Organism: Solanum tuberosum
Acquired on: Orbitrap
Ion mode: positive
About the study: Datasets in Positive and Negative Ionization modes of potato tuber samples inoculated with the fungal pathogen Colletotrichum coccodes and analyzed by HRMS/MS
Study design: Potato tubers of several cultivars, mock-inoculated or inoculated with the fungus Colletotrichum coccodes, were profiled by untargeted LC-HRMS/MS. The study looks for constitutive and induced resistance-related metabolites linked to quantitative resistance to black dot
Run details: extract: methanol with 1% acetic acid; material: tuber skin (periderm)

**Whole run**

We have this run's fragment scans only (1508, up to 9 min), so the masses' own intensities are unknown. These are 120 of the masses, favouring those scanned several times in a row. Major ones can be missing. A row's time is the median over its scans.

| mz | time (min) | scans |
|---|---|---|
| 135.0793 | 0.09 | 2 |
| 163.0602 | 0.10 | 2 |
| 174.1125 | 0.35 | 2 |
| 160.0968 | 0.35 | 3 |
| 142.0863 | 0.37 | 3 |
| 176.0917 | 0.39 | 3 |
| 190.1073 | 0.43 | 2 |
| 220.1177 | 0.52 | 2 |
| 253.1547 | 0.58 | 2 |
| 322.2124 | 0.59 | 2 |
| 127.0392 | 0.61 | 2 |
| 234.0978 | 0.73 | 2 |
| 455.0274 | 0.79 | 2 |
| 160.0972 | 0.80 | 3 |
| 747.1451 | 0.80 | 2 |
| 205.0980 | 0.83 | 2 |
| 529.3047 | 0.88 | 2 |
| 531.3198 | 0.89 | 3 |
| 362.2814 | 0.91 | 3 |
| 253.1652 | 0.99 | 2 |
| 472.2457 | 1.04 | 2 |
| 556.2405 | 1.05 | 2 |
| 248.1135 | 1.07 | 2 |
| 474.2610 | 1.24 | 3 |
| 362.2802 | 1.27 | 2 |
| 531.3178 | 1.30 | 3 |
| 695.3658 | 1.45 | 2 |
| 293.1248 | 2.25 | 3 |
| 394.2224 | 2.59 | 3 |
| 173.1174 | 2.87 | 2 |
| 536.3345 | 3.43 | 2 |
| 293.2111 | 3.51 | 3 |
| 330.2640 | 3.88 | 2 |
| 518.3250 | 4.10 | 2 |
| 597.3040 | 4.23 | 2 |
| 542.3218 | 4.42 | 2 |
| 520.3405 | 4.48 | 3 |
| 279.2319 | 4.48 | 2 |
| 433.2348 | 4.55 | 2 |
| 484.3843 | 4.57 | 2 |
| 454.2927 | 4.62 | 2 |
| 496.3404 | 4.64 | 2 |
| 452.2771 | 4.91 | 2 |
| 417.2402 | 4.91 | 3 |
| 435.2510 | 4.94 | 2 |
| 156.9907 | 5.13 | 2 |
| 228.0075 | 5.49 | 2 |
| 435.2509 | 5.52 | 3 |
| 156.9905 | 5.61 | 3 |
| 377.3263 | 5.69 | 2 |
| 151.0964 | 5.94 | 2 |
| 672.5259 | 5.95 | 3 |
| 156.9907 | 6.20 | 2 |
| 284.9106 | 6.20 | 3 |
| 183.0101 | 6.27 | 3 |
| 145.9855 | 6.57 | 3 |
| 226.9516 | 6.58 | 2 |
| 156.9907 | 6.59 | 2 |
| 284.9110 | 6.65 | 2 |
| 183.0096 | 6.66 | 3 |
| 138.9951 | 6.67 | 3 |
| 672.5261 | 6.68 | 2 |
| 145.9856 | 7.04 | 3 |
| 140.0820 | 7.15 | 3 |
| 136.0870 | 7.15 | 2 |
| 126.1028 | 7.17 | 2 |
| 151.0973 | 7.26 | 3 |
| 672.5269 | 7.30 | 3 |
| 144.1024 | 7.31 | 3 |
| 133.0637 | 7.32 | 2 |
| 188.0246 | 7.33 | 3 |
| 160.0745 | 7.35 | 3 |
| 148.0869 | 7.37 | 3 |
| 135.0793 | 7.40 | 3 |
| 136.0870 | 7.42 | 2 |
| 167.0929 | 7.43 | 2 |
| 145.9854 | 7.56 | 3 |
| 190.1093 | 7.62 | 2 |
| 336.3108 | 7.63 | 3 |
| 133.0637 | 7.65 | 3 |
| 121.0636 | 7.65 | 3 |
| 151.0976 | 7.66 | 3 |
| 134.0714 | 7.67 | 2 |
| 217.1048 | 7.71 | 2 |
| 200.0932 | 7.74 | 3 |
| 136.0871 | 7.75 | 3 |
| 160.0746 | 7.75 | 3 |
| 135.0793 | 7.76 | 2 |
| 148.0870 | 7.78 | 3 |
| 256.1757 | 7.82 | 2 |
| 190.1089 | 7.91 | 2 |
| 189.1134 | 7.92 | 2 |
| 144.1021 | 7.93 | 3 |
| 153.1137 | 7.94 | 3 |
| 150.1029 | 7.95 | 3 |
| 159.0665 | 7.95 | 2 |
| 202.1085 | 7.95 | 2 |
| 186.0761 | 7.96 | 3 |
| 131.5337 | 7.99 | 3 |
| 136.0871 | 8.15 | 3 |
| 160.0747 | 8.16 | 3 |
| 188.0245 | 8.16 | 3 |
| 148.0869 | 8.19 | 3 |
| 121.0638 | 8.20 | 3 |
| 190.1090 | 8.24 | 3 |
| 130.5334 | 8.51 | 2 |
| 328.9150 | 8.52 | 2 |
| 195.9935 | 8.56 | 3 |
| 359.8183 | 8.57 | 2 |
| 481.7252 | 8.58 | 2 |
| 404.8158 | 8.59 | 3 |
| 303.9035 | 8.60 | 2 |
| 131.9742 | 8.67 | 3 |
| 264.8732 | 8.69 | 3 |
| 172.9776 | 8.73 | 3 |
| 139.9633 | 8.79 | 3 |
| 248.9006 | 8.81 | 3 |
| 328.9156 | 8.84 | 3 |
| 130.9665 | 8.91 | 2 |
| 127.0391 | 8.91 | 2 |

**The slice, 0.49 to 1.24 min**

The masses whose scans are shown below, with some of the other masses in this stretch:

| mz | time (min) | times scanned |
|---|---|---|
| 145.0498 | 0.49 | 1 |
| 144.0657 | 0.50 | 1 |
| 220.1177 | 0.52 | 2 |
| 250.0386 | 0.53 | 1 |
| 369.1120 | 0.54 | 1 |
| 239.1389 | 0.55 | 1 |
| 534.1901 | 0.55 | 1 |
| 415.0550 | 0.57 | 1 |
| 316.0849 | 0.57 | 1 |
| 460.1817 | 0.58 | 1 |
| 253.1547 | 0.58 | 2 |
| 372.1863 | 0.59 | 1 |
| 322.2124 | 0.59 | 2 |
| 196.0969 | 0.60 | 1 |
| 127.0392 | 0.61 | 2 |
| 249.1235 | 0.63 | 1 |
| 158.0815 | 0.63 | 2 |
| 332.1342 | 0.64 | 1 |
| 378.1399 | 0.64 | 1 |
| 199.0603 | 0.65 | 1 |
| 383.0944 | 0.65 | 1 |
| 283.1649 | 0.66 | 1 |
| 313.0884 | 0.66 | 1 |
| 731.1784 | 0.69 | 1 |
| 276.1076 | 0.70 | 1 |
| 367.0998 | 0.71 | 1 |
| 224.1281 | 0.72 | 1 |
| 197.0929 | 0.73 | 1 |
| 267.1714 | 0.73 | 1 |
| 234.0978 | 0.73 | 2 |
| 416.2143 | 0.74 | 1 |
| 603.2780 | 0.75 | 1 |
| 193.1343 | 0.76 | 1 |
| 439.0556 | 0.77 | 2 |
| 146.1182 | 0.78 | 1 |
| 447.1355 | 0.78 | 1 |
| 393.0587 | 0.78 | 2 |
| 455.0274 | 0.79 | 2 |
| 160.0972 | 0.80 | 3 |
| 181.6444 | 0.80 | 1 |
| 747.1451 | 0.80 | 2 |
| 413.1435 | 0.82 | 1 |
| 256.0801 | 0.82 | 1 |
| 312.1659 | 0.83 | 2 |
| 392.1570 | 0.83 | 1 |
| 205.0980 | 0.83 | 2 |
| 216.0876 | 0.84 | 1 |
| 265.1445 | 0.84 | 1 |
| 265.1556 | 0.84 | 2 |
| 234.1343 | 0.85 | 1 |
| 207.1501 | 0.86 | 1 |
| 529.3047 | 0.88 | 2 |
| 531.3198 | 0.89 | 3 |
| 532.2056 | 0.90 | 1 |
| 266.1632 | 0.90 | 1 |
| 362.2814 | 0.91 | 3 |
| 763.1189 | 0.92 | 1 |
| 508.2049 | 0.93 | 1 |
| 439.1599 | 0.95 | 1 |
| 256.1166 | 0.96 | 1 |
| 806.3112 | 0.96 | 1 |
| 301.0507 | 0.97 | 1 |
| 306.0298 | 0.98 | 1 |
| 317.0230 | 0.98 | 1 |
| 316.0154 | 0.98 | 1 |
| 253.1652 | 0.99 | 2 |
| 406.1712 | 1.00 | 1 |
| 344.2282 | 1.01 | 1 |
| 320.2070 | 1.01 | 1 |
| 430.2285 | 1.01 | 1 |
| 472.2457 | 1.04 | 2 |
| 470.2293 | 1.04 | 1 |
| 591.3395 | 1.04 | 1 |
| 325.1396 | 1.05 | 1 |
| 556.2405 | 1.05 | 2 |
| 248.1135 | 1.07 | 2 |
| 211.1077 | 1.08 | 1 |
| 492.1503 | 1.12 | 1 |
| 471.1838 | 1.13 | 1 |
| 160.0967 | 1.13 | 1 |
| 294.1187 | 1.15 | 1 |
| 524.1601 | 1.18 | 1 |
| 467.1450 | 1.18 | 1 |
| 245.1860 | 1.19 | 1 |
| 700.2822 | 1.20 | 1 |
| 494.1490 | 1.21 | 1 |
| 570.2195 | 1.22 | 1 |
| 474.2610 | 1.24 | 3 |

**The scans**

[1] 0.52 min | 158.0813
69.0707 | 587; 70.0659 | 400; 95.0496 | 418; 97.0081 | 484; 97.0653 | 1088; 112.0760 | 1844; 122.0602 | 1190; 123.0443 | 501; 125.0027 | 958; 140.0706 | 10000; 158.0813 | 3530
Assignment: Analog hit: swainsonine | OC1CN2CCCC(O)C2C1O | [M+H]+ | delta -16.0313 | -CH4. So [M+H]+ of C7H11NO3. The link is tentative.
Peaks:
158.0813 precursor
140.0706 C7H10NO2+ (H2O lost)
122.0602 C7H8NO+ (2 H2O lost)
112.0760 C6H10NO+ (CH2O2 lost)
97.0653 C6H9O+ (CH3NO2 lost)
95.0496 C6H7O+ (CH5NO2 lost)
70.0659 C4H8N+ (C3H4O3 lost)
69.0707 C5H9+ (C2H3NO3 lost)

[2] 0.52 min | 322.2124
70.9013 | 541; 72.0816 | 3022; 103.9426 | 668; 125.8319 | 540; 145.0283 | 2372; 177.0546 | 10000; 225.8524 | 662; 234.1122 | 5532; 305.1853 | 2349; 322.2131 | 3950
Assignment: Ion C17H28N3O3+, likely [M+H]+ of C17H27N3O3; structure open.
Possible structures for C17H27N3O3 [M+H]+ (probability):
COc1cc(C=CC(=O)NCCCNCCCCN)ccc1O (in silico) 0.18
COc1cc(C=CC(=O)NCCCCNCCCN)ccc1O 0.16
not listed 0.66
Peaks:
322.2131 precursor
305.1853 C17H25N2O3+ (NH3 lost)
234.1122 C13H16NO3+ (C4H12N2 lost)
177.0546 C10H9O3+
145.0283 C9H5O2+
72.0816 C4H10N+

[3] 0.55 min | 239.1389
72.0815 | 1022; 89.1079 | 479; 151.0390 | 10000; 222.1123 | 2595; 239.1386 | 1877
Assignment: Ion C12H19N2O3+, likely [M+H]+ of C12H18N2O3; structure open.
Possible structures for C12H18N2O3 [M+H]+ (probability):
COc1cc(C(=O)NCCCCN)ccc1O (in silico) 0.21
not listed 0.79
Peaks:
239.1386 precursor
222.1123 C12H16NO3+ (NH3 lost)
151.0390 C8H7O3+ (C4H12N2 lost)
89.1079 C4H13N2+
72.0815 C4H10N+

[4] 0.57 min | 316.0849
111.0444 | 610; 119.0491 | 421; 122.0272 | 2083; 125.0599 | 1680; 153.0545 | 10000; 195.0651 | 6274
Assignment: Ion C13H18NO6S+, likely [M+H]+ of C13H17NO6S; structure open.
Possible structures for C13H17NO6S [M+H]+ (probability):
COc1cc(C(CC(=O)O)SCC(N)C(=O)O)ccc1O (in silico) 0.22
not listed 0.78
Peaks:
195.0651 C10H11O4+
153.0545 C8H9O3+
125.0599 C7H9O2+
122.0272 C3H8NO2S+
119.0491 C8H7O+
111.0444 C6H7O2+

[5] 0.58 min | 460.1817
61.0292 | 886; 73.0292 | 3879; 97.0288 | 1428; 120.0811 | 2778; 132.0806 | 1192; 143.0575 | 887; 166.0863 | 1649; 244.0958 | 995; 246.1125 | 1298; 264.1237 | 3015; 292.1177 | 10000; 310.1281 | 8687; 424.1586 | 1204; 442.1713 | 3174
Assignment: Ion formula C20H30NO11+; adduct and structure open.
Peaks:
442.1713 C20H28NO10+ (H2O lost)
310.1281 C15H20NO6+
292.1177 C15H18NO5+
264.1237 C14H18NO4+
246.1125 C14H16NO3+
166.0863 C9H12NO2+
132.0806 C9H10N+
120.0811 C8H10N+
97.0288 C5H5O2+
73.0292 C3H5O2+
61.0292 C2H5O2+

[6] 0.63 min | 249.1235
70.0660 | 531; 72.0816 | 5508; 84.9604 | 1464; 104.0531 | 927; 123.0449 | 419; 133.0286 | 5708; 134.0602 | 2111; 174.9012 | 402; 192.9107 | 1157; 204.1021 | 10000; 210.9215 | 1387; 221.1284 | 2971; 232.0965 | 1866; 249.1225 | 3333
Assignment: Ion formula C13H17N2O3+; adduct and structure open.
Possible structures for C13H16N2O3 [M+H]+ (probability):
NCCCCNC(=O)C=CC1=CC(=O)C(=O)C=C1 (in silico) 0.17
not listed 0.83
Peaks:
249.1225 precursor
232.0965 C13H14NO3+ (NH3 lost)
221.1284 C12H17N2O2+ (CO lost)
204.1021 C12H14NO2+ (CH3NO lost)
134.0602 C8H8NO+
133.0286 C8H5O2+
123.0449 C7H7O2+
72.0816 C4H10N+
70.0660 C4H8N+

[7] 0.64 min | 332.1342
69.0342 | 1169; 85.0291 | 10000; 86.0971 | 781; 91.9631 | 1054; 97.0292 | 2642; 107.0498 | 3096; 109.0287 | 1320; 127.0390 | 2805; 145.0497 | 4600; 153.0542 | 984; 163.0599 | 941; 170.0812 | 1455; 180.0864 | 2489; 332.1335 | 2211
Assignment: Ion formula C14H22NO8+; adduct and structure open. Likely class: Organooxygen compounds.
Peaks:
332.1335 precursor
180.0864 C6H14NO5+
170.0812 C8H12NO3+
163.0599 C6H11O5+
153.0542 C8H9O3+
145.0497 C6H9O4+
127.0390 C6H7O3+
109.0287 C6H5O2+
107.0498 C7H7O+
97.0292 C5H5O2+
85.0291 C4H5O2+
69.0342 C4H5O+

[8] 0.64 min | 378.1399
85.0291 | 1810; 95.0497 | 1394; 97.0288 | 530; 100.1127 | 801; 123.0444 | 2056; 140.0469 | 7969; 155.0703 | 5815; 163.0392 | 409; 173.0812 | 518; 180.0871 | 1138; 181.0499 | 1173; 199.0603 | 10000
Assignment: Ion formula C15H24NO10+; adduct and structure open.
Peaks:
199.0603 C9H11O5+
181.0499 C9H9O4+
180.0871 C6H14NO5+
173.0812 C8H13O4+
163.0392 C9H7O3+
155.0703 C8H11O3+
140.0469 C7H8O3+•
123.0444 C7H7O2+
97.0288 C5H5O2+
95.0497 C6H7O+
85.0291 C4H5O2+

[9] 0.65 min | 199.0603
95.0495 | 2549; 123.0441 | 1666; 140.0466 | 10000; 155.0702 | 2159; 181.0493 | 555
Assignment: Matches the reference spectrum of Syringic acid. Formula C9H10O5, ion [M+H]+, structure O(C)c1cc(C(=O)O)cc(OC)c1O. Stereochemistry is not determined.
Peaks:
181.0493 C9H9O4+ (H2O lost)
155.0702 C8H11O3+ (CO2 lost)
140.0466 C7H8O3+•
123.0441 C7H7O2+ (C2H4O3 lost)
95.0495 C6H7O+

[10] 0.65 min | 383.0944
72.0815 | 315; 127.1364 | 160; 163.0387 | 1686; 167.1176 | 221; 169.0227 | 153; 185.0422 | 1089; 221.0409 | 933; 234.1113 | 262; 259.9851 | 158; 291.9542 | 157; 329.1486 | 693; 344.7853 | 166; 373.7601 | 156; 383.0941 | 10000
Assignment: [M+Na]+ of C15H20O10; probably COc1cc(C(=O)OC2OC(CO)C(O)C(O)C2O)cc(O)c1OC or a near isomer.
Peaks:
383.0941 precursor
185.0422 C6H10NaO5+
163.0387 C9H7O3+

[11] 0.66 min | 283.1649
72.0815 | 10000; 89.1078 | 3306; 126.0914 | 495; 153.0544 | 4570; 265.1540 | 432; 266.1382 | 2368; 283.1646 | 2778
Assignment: Ion C14H23N2O4+, likely [M+H]+ of C14H22N2O4; structure open.
Peaks:
283.1646 precursor
266.1382 C14H20NO4+ (NH3 lost)
153.0544 C8H9O3+
126.0914 C7H12NO+
89.1078 C4H13N2+
72.0815 C4H10N+

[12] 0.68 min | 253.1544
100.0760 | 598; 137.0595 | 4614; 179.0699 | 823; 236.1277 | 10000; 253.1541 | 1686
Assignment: Ion C13H21N2O3+, likely [M+H]+ of C13H20N2O3; structure open.
Possible structures for C13H20N2O3 [M+H]+ (probability):
COc1cc(CCC(=O)NCCCN)ccc1O (in silico) 0.22
not listed 0.78
Peaks:
253.1541 precursor
236.1277 C13H18NO3+ (NH3 lost)
179.0699 C10H11O3+ (C3H10N2 lost)
137.0595 C8H9O2+
100.0760 C5H10NO+

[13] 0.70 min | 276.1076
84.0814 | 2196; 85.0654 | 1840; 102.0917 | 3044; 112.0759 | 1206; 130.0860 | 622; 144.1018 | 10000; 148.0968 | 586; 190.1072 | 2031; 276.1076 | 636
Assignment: Ion C11H18NO7+, likely [M+H]+ of C11H17NO7; structure open.
Peaks:
276.1076 precursor
190.1072 C8H16NO4+ (C3H2O3 lost)
148.0968 C6H14NO3+
144.1018 C7H14NO2+
130.0860 C6H12NO2+
112.0759 C6H10NO+
102.0917 C5H12NO+
85.0654 C5H9O+
84.0814 C5H10N+

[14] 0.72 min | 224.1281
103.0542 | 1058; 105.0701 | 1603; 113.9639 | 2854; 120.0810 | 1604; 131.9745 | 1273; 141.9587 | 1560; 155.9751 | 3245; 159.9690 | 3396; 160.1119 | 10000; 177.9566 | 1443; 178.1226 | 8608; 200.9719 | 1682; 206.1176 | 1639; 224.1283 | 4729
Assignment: Ion formula C12H18NO3+; adduct and structure open.
Peaks:
224.1283 precursor
206.1176 C12H16NO2+ (H2O lost)
178.1226 C11H16NO+ (CH2O2 lost)
160.1119 C11H14N+ (CH2O2 + H2O lost)
120.0810 C8H10N+
105.0701 C8H9+
103.0542 C8H7+

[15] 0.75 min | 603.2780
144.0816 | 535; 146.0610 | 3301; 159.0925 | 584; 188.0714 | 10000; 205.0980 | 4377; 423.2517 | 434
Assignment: Fragments with one fitting formula: 159.0925 C10H11N2+, 144.0816 C10H10N+. No formula scored well. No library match.

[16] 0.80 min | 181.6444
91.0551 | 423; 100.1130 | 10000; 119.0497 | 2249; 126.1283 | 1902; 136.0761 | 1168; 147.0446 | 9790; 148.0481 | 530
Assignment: No formula scored well. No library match.

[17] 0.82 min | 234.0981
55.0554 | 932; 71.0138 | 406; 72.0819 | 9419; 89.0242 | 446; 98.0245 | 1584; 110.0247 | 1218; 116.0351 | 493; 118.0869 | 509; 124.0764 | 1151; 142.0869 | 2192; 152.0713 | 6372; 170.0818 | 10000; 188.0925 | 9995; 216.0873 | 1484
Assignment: [M+H]+ of C9H15NO6; best candidate, uncertain: CC(C)C(NC(=O)C(O)CC(=O)O)C(=O)O.
Possible structures for C9H15NO6 [M+H]+ (probability):
CC(C)C(NC(=O)C(O)CC(=O)O)C(=O)O 0.56
CC(C)C(NC(=O)CC(O)C(=O)O)C(=O)O 0.15
not listed 0.29
Peaks:
216.0873 C9H14NO5+ (H2O lost)
188.0925 C8H14NO4+ (CH2O2 lost)
170.0818 C8H12NO3+ (CH2O2 + H2O lost)
152.0713 C8H10NO2+
142.0869 C7H12NO2+ (C2H4O4 lost)
124.0764 C7H10NO+
118.0869 C5H12NO2+
116.0351 C4H6NO3+
110.0247 C5H4NO2+
98.0245 C4H4NO2+
89.0242 C3H5O3+
72.0819 C4H10N+
71.0138 C3H3O2+
55.0554 C4H7+

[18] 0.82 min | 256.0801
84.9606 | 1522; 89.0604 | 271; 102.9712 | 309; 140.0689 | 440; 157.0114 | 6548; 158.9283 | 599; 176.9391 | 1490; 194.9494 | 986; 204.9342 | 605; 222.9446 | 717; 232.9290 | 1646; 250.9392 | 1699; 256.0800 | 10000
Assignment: Ion C9H15NNaO6+, likely [M+Na]+ of C9H15NO6; structure open.

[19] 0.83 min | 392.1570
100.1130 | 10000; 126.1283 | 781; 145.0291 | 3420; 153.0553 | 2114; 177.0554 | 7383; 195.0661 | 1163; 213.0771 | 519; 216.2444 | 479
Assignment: Ion formula probably C16H26NO10+. A better scan would help confirm this.
Peaks:
213.0771 C10H13O5+
195.0661 C10H11O4+
177.0554 C10H9O3+
153.0553 C8H9O3+
145.0291 C9H5O2+

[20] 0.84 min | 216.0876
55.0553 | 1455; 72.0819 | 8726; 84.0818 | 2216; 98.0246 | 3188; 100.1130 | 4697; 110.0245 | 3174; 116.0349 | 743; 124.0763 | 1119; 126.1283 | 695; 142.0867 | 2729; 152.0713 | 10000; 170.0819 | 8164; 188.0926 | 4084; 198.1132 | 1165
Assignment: [M+H-H2O]+ of C9H15NO6; best candidate, uncertain: CC(C)C(NC(=O)C(O)CC(=O)O)C(=O)O.
Possible structures (probability):
CC(C)C(NC(=O)C(O)CC(=O)O)C(=O)O as [M+H-H2O]+ 0.53
CC(C)C(NC(=O)CC(O)C(=O)O)C(=O)O as [M+H-H2O]+ 0.11
2-[[(Z)-3-carboxyprop-2-enoyl]amino]-3-methylbutanoic acid, CC(C)C(NC(=O)C=CC(=O)O)C(=O)O as [M+H]+ 0.04
not listed 0.32
Peaks:
188.0926 C8H14NO4+ (CO lost)
170.0819 C8H12NO3+ (CH2O2 lost)
152.0713 C8H10NO2+ (CH2O2 + H2O lost)
142.0867 C7H12NO2+ (C2H2O3 lost)
124.0763 C7H10NO+ (C2H4O4 lost)
116.0349 C4H6NO3+
110.0245 C5H4NO2+
100.1130 C6H14N+
98.0246 C4H4NO2+
84.0818 C5H10N+
72.0819 C4H10N+
55.0553 C4H7+

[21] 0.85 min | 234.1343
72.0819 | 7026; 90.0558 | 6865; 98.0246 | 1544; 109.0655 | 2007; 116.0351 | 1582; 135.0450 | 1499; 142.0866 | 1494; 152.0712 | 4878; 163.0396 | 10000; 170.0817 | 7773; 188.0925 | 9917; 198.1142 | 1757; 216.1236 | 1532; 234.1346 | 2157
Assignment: Ion formula probably C10H20NO5+.
Possible structures for C10H19NO5 [M+H]+ (probability):
CCOC1CCC2C(O)C(O)C(O)CN2O1 0.23
CC(O)C(C)(C)C(O)C(=O)NCCC(=O)O 0.04
not listed 0.73
Peaks:
234.1346 precursor
216.1236 C10H18NO4+ (H2O lost)
198.1142 C10H16NO3+ (2 H2O lost)
188.0925 C8H14NO4+ (C2H6O lost)
170.0817 C8H12NO3+
152.0712 C8H10NO2+
142.0866 C7H12NO2+ (C3H8O3 lost)
135.0450 C8H7O2+
116.0351 C4H6NO3+
109.0655 C7H9O+
98.0246 C4H4NO2+
90.0558 C3H8NO2+
72.0819 C4H10N+

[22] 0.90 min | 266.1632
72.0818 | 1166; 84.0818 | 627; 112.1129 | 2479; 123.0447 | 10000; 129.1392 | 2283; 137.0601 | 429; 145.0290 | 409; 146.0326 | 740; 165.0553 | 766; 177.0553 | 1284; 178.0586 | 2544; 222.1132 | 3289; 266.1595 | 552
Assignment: Fragments with one fitting formula: 129.1392 C7H17N2+, 112.1129 C7H14N+, 84.0818 C5H10N+, 72.0818 C4H10N+. No formula scored well. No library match.

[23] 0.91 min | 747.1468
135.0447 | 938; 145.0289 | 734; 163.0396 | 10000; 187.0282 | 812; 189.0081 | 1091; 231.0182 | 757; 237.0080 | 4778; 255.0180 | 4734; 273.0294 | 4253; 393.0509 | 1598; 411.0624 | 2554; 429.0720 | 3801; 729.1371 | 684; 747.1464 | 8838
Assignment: Tentative formulas, best first: C30H37O18P2+ 0.58. If right, neutral C30H36O18P2, [M+H]+. If C30H37O18P2+: assigned product ions: 729.1371 C30H35O17P2+, 273.0294 C7H15O7P2+, 255.0180 C7H13O6P2+, 237.0080 C7H11O5P2+, 231.0182 C5H13O6P2+, 189.0081 C3H11O5P2+, 187.0282 C4H13O4P2+, 163.0396 C9H7O3+, 145.0289 C9H5O2+, 135.0447 C8H7O2+. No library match.

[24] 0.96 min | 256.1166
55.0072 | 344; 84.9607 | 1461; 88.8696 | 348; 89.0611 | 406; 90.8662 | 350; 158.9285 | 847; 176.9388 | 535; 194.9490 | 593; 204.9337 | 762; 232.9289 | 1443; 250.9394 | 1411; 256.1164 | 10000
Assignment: Ion formula C10H19NNaO5+; adduct and structure open. This ion alone may not settle the call.

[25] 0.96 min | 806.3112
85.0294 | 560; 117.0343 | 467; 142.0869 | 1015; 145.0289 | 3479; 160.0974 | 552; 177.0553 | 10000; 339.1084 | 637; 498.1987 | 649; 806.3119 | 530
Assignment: Ion formula probably C35H52NO20+.
Peaks:
806.3119 precursor
498.1987 C23H32NO11+
339.1084 C16H19O8+
177.0553 C10H9O3+
160.0974 C7H14NO3+
145.0289 C9H5O2+
142.0869 C7H12NO2+
117.0343 C8H5O+
85.0294 C4H5O2+

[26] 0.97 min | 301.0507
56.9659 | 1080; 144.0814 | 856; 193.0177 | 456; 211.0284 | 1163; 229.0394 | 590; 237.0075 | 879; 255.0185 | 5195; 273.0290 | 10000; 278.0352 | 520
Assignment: Likely metal adduct ion.

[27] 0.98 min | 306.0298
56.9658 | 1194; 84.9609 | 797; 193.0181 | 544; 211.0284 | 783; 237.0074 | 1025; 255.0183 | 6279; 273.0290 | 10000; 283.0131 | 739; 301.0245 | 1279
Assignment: Likely metal adduct ion.

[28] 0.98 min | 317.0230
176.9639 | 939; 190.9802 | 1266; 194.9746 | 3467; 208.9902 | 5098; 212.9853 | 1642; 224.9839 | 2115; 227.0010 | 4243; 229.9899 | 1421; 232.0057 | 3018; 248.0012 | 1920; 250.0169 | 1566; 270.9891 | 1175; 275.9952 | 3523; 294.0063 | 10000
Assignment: Likely iron adduct ion: FeC13H13N2O4+.

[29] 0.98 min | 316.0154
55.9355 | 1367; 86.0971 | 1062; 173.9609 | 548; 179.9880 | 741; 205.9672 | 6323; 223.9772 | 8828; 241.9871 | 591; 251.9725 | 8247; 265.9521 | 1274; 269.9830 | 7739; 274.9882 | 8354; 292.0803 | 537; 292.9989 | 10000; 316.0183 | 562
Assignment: Likely inorganic or metal-containing ion.

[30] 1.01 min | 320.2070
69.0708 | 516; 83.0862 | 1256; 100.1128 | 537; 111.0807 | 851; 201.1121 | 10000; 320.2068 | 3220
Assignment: Tentative formulas, best first: C15H30NO6+ 0.87. If C15H30NO6+: fragment formulas: 201.1121 C10H17O4+, 111.0807 C7H11O+, 100.1128 C6H14N+, 83.0862 C6H11+, 69.0708 C5H9+. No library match.

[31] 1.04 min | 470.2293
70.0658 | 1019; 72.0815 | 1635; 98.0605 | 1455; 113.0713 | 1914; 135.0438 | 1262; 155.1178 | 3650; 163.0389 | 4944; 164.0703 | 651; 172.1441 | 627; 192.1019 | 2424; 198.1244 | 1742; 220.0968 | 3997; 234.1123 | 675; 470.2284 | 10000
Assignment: [M+H]+ of C25H31N3O6; a weak lead is Di-caffeoyl-spermidine, O=C(C=Cc1ccc(O)c(O)c1)NCCCCNCCCNC(=O)C=Cc1ccc(O)c(O)c1 or something close to it.
Possible structures for C25H31N3O6 [M+H]+ (probability):
Di-caffeoyl-spermidine, O=C(C=Cc1ccc(O)c(O)c1)NCCCCNCCCNC(=O)C=Cc1ccc(O)c(O)c1 0.22
NCCCN(CCCCNC(=O)C=Cc1ccc(O)c(O)c1)C(=O)C=Cc1ccc(O)c(O)c1 0.07
NCCCCNCCCN(C(=O)C=Cc1ccc(O)c(O)c1)C(=O)C=Cc1ccc(O)c(O)c1 0.03
not listed 0.68
Peaks:
470.2284 precursor
234.1123 C13H16NO3+
220.0968 C12H14NO3+
198.1244 C9H16N3O2+
192.1019 C11H14NO2+
172.1441 C8H18N3O+
164.0703 C9H10NO2+
163.0389 C9H7O3+
155.1178 C8H15N2O+
135.0438 C8H7O2+
113.0713 C5H9N2O+
98.0605 C5H8NO+
72.0815 C4H10N+
70.0658 C4H8N+

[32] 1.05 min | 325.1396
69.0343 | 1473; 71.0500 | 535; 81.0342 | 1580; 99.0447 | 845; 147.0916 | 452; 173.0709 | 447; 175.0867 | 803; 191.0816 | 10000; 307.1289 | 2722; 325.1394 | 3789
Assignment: [M+H]+ of C15H20N2O6, probably Quinoxalinedione + 2Methyl +, Cc1cc2[nH]c(=O)c(=O)n(CC(O)C(O)C(O)CO)c2cc1C. Likely class: Diazanaphthalenes.
Possible structures for C15H20N2O6 [M+H]+ (probability):
Quinoxalinedione + 2Methyl +, Cc1cc2[nH]c(=O)c(=O)n(CC(O)C(O)C(O)CO)c2cc1C 0.84
not listed 0.16
Peaks:
325.1394 precursor
307.1289 C15H19N2O5+ (H2O lost)
191.0816 C10H11N2O2+
175.0867 C10H11N2O+
173.0709 C10H9N2O+
147.0916 C9H11N2+
99.0447 C5H7O2+
81.0342 C5H5O+
71.0500 C4H7O+
69.0343 C4H5O+

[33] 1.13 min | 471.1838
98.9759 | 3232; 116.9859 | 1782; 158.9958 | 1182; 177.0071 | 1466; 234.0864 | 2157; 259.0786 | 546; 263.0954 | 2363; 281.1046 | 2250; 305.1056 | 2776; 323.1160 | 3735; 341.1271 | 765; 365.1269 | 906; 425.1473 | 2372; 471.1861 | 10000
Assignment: Ion formula C20H32NaO11+; adduct and structure open. A better scan would help confirm this.

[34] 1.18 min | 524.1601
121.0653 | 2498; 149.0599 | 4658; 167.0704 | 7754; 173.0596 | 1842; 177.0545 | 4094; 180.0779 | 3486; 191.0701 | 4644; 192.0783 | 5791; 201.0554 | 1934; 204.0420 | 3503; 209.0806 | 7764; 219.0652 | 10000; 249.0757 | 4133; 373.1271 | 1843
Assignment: Ion formula probably C24H30NO10S+.
Peaks:
249.0757 C13H13O5+
219.0652 C12H11O4+
209.0806 C11H13O4+
204.0420 C11H8O4+•
201.0554 C12H9O3+
192.0783 C11H12O3+•
191.0701 C11H11O3+
180.0779 C10H12O3+•
177.0545 C10H9O3+
173.0596 C11H9O2+
167.0704 C9H11O3+
149.0599 C9H9O2+
121.0653 C8H9O+

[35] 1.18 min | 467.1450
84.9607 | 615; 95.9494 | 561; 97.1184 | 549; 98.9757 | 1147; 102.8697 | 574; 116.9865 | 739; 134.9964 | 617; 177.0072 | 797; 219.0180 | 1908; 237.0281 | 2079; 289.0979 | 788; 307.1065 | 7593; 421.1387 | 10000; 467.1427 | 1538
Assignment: Likely metal adduct ion.

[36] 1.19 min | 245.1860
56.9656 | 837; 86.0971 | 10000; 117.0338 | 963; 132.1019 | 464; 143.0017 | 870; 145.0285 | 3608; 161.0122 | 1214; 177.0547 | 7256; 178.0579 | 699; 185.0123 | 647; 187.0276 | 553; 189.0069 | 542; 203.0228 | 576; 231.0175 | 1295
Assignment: [M+H]+ of C12H24N2O3; a weak lead is H-Ile-Leu-OH, CCC(C)C(N)C(=O)NC(CC(C)C)C(=O)O or something close to it. Some main peaks are unassigned, so the spectrum may be mixed.

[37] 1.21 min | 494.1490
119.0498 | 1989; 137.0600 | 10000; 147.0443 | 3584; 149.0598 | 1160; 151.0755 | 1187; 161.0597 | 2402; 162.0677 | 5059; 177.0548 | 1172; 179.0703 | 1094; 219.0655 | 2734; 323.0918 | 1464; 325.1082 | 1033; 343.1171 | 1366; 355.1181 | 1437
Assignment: Ion formula probably C23H28NO9S+.
Peaks:
355.1181 C20H19O6+
343.1171 C19H19O6+
325.1082 C19H17O5+
323.0918 C19H15O5+
219.0655 C12H11O4+
179.0703 C10H11O3+
177.0548 C10H9O3+
162.0677 C10H10O2+•
161.0597 C10H9O2+
151.0755 C9H11O2+
149.0598 C9H9O2+
147.0443 C9H7O2+
137.0600 C8H9O2+
119.0498 C8H7O+

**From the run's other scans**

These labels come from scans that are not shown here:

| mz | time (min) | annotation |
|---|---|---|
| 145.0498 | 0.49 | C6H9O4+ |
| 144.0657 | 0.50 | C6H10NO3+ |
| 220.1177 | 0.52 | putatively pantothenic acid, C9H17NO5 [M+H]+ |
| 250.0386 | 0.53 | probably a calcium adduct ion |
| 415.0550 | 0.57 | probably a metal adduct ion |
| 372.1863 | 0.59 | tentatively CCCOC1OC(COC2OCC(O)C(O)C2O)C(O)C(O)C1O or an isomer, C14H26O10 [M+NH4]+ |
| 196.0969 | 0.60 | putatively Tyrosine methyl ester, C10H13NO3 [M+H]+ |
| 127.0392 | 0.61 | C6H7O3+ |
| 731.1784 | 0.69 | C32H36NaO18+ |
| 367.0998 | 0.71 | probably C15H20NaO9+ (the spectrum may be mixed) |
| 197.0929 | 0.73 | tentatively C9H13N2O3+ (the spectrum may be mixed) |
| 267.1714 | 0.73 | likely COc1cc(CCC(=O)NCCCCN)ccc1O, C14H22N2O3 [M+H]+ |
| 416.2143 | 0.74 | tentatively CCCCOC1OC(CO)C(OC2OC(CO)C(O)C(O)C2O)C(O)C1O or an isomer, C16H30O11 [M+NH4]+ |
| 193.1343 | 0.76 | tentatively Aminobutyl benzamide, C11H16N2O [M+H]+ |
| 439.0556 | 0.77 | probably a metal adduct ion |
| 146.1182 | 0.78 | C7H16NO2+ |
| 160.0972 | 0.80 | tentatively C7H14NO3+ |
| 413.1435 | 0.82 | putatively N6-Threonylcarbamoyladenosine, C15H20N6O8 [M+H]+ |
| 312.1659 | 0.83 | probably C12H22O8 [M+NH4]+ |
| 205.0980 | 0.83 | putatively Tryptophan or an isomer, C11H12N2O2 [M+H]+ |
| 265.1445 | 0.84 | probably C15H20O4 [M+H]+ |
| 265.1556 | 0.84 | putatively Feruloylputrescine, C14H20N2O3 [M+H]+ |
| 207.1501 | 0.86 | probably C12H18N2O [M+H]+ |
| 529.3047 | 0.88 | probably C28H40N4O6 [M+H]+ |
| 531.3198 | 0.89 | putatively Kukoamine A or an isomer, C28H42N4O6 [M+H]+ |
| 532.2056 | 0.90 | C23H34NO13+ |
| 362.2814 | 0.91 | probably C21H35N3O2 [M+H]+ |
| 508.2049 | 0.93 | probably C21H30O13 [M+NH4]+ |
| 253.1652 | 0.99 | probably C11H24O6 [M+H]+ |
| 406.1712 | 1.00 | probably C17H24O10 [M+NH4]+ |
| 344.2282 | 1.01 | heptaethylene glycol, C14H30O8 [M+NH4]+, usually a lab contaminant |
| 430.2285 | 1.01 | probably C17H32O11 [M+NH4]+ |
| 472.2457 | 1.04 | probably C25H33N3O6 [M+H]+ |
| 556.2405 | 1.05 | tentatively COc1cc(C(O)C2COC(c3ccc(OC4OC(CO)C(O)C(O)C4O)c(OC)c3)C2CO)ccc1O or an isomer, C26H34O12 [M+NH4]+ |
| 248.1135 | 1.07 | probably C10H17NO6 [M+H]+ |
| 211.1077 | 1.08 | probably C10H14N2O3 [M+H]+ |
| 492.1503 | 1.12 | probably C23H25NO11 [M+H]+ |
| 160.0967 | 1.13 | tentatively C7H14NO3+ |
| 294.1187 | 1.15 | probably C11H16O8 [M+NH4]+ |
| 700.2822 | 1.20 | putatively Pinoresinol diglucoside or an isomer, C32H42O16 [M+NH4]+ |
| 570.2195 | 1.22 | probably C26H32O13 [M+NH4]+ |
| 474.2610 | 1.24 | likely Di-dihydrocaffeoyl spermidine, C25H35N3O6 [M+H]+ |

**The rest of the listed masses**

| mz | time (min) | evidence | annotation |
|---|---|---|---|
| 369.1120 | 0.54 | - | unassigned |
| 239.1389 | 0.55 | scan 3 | probably C12H18N2O3 [M+H]+ |
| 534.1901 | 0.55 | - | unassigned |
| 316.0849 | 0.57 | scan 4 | probably C13H17NO6S [M+H]+ |
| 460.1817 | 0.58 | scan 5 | C20H30NO11+ |
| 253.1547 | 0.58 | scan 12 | probably C13H20N2O3 [M+H]+ |
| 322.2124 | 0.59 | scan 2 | probably C17H27N3O3 [M+H]+ |
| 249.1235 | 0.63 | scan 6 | C13H17N2O3+ |
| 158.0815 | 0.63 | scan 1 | probably C7H11NO3 [M+H]+ |
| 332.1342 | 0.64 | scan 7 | C14H22NO8+ |
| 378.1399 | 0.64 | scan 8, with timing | probably [M+NH4]+ of the molecule that gives 383.0944 (likely COc1cc(C(=O)OC2OC(CO)C(O)C(O)C2O)cc(O)c1OC or an isomer) |
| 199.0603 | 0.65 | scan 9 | putatively Syringic acid, C9H10O5 [M+H]+ |
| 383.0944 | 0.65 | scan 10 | likely COc1cc(C(=O)OC2OC(CO)C(O)C(O)C2O)cc(O)c1OC or an isomer, C15H20O10 [M+Na]+ |
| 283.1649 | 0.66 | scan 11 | probably C14H22N2O4 [M+H]+ |
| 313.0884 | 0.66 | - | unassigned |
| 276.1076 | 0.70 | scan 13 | probably C11H17NO7 [M+H]+ |
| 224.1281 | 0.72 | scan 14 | C12H18NO3+ |
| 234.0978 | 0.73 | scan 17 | tentatively CC(C)C(NC(=O)C(O)CC(=O)O)C(=O)O, C9H15NO6 [M+H]+ |
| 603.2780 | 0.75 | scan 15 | unassigned |
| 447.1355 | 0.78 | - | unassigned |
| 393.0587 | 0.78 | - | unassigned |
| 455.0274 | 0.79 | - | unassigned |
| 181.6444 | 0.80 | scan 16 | unassigned |
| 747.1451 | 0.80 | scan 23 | unassigned |
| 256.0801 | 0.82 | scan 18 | probably C9H15NO6 [M+Na]+ |
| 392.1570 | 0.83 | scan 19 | tentatively C16H26NO10+ |
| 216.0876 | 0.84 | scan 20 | tentatively CC(C)C(NC(=O)C(O)CC(=O)O)C(=O)O, C9H15NO6 [M+H-H2O]+ |
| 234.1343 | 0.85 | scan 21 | tentatively C10H20NO5+ |
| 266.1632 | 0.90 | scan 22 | unassigned |
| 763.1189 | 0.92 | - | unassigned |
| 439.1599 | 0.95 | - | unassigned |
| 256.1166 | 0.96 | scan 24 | probably C10H19NNaO5+ |
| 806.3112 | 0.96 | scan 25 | tentatively C35H52NO20+ |
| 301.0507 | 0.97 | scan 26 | probably a metal adduct ion |
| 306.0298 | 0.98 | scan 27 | probably a metal adduct ion |
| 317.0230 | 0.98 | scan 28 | probably an iron adduct ion |
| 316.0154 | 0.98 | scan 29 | probably an inorganic or metal-containing ion |
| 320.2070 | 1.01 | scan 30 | unassigned |
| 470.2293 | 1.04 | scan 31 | tentatively Di-caffeoyl-spermidine or an isomer, C25H31N3O6 [M+H]+ |
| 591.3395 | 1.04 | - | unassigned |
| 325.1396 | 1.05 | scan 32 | likely Quinoxalinedione + 2Methyl +, C15H20N2O6 [M+H]+ |
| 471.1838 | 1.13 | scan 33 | probably C20H32NaO11+ |
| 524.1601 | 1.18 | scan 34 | tentatively C24H30NO10S+ |
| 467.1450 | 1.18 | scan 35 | probably a metal adduct ion |
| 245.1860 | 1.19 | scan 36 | tentatively H-Ile-Leu-OH or an isomer, C12H24N2O3 [M+H]+ (the spectrum may be mixed) |
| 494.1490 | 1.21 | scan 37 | tentatively C23H28NO9S+ |

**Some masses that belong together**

- At 0.65 min, 2 masses probably come from one molecule, likely COc1cc(C(=O)OC2OC(CO)C(O)C(O)C2O)cc(O)c1OC or an isomer (C15H20O10): 383.0944 [M+Na]+ and 378.1399 [M+NH4]+.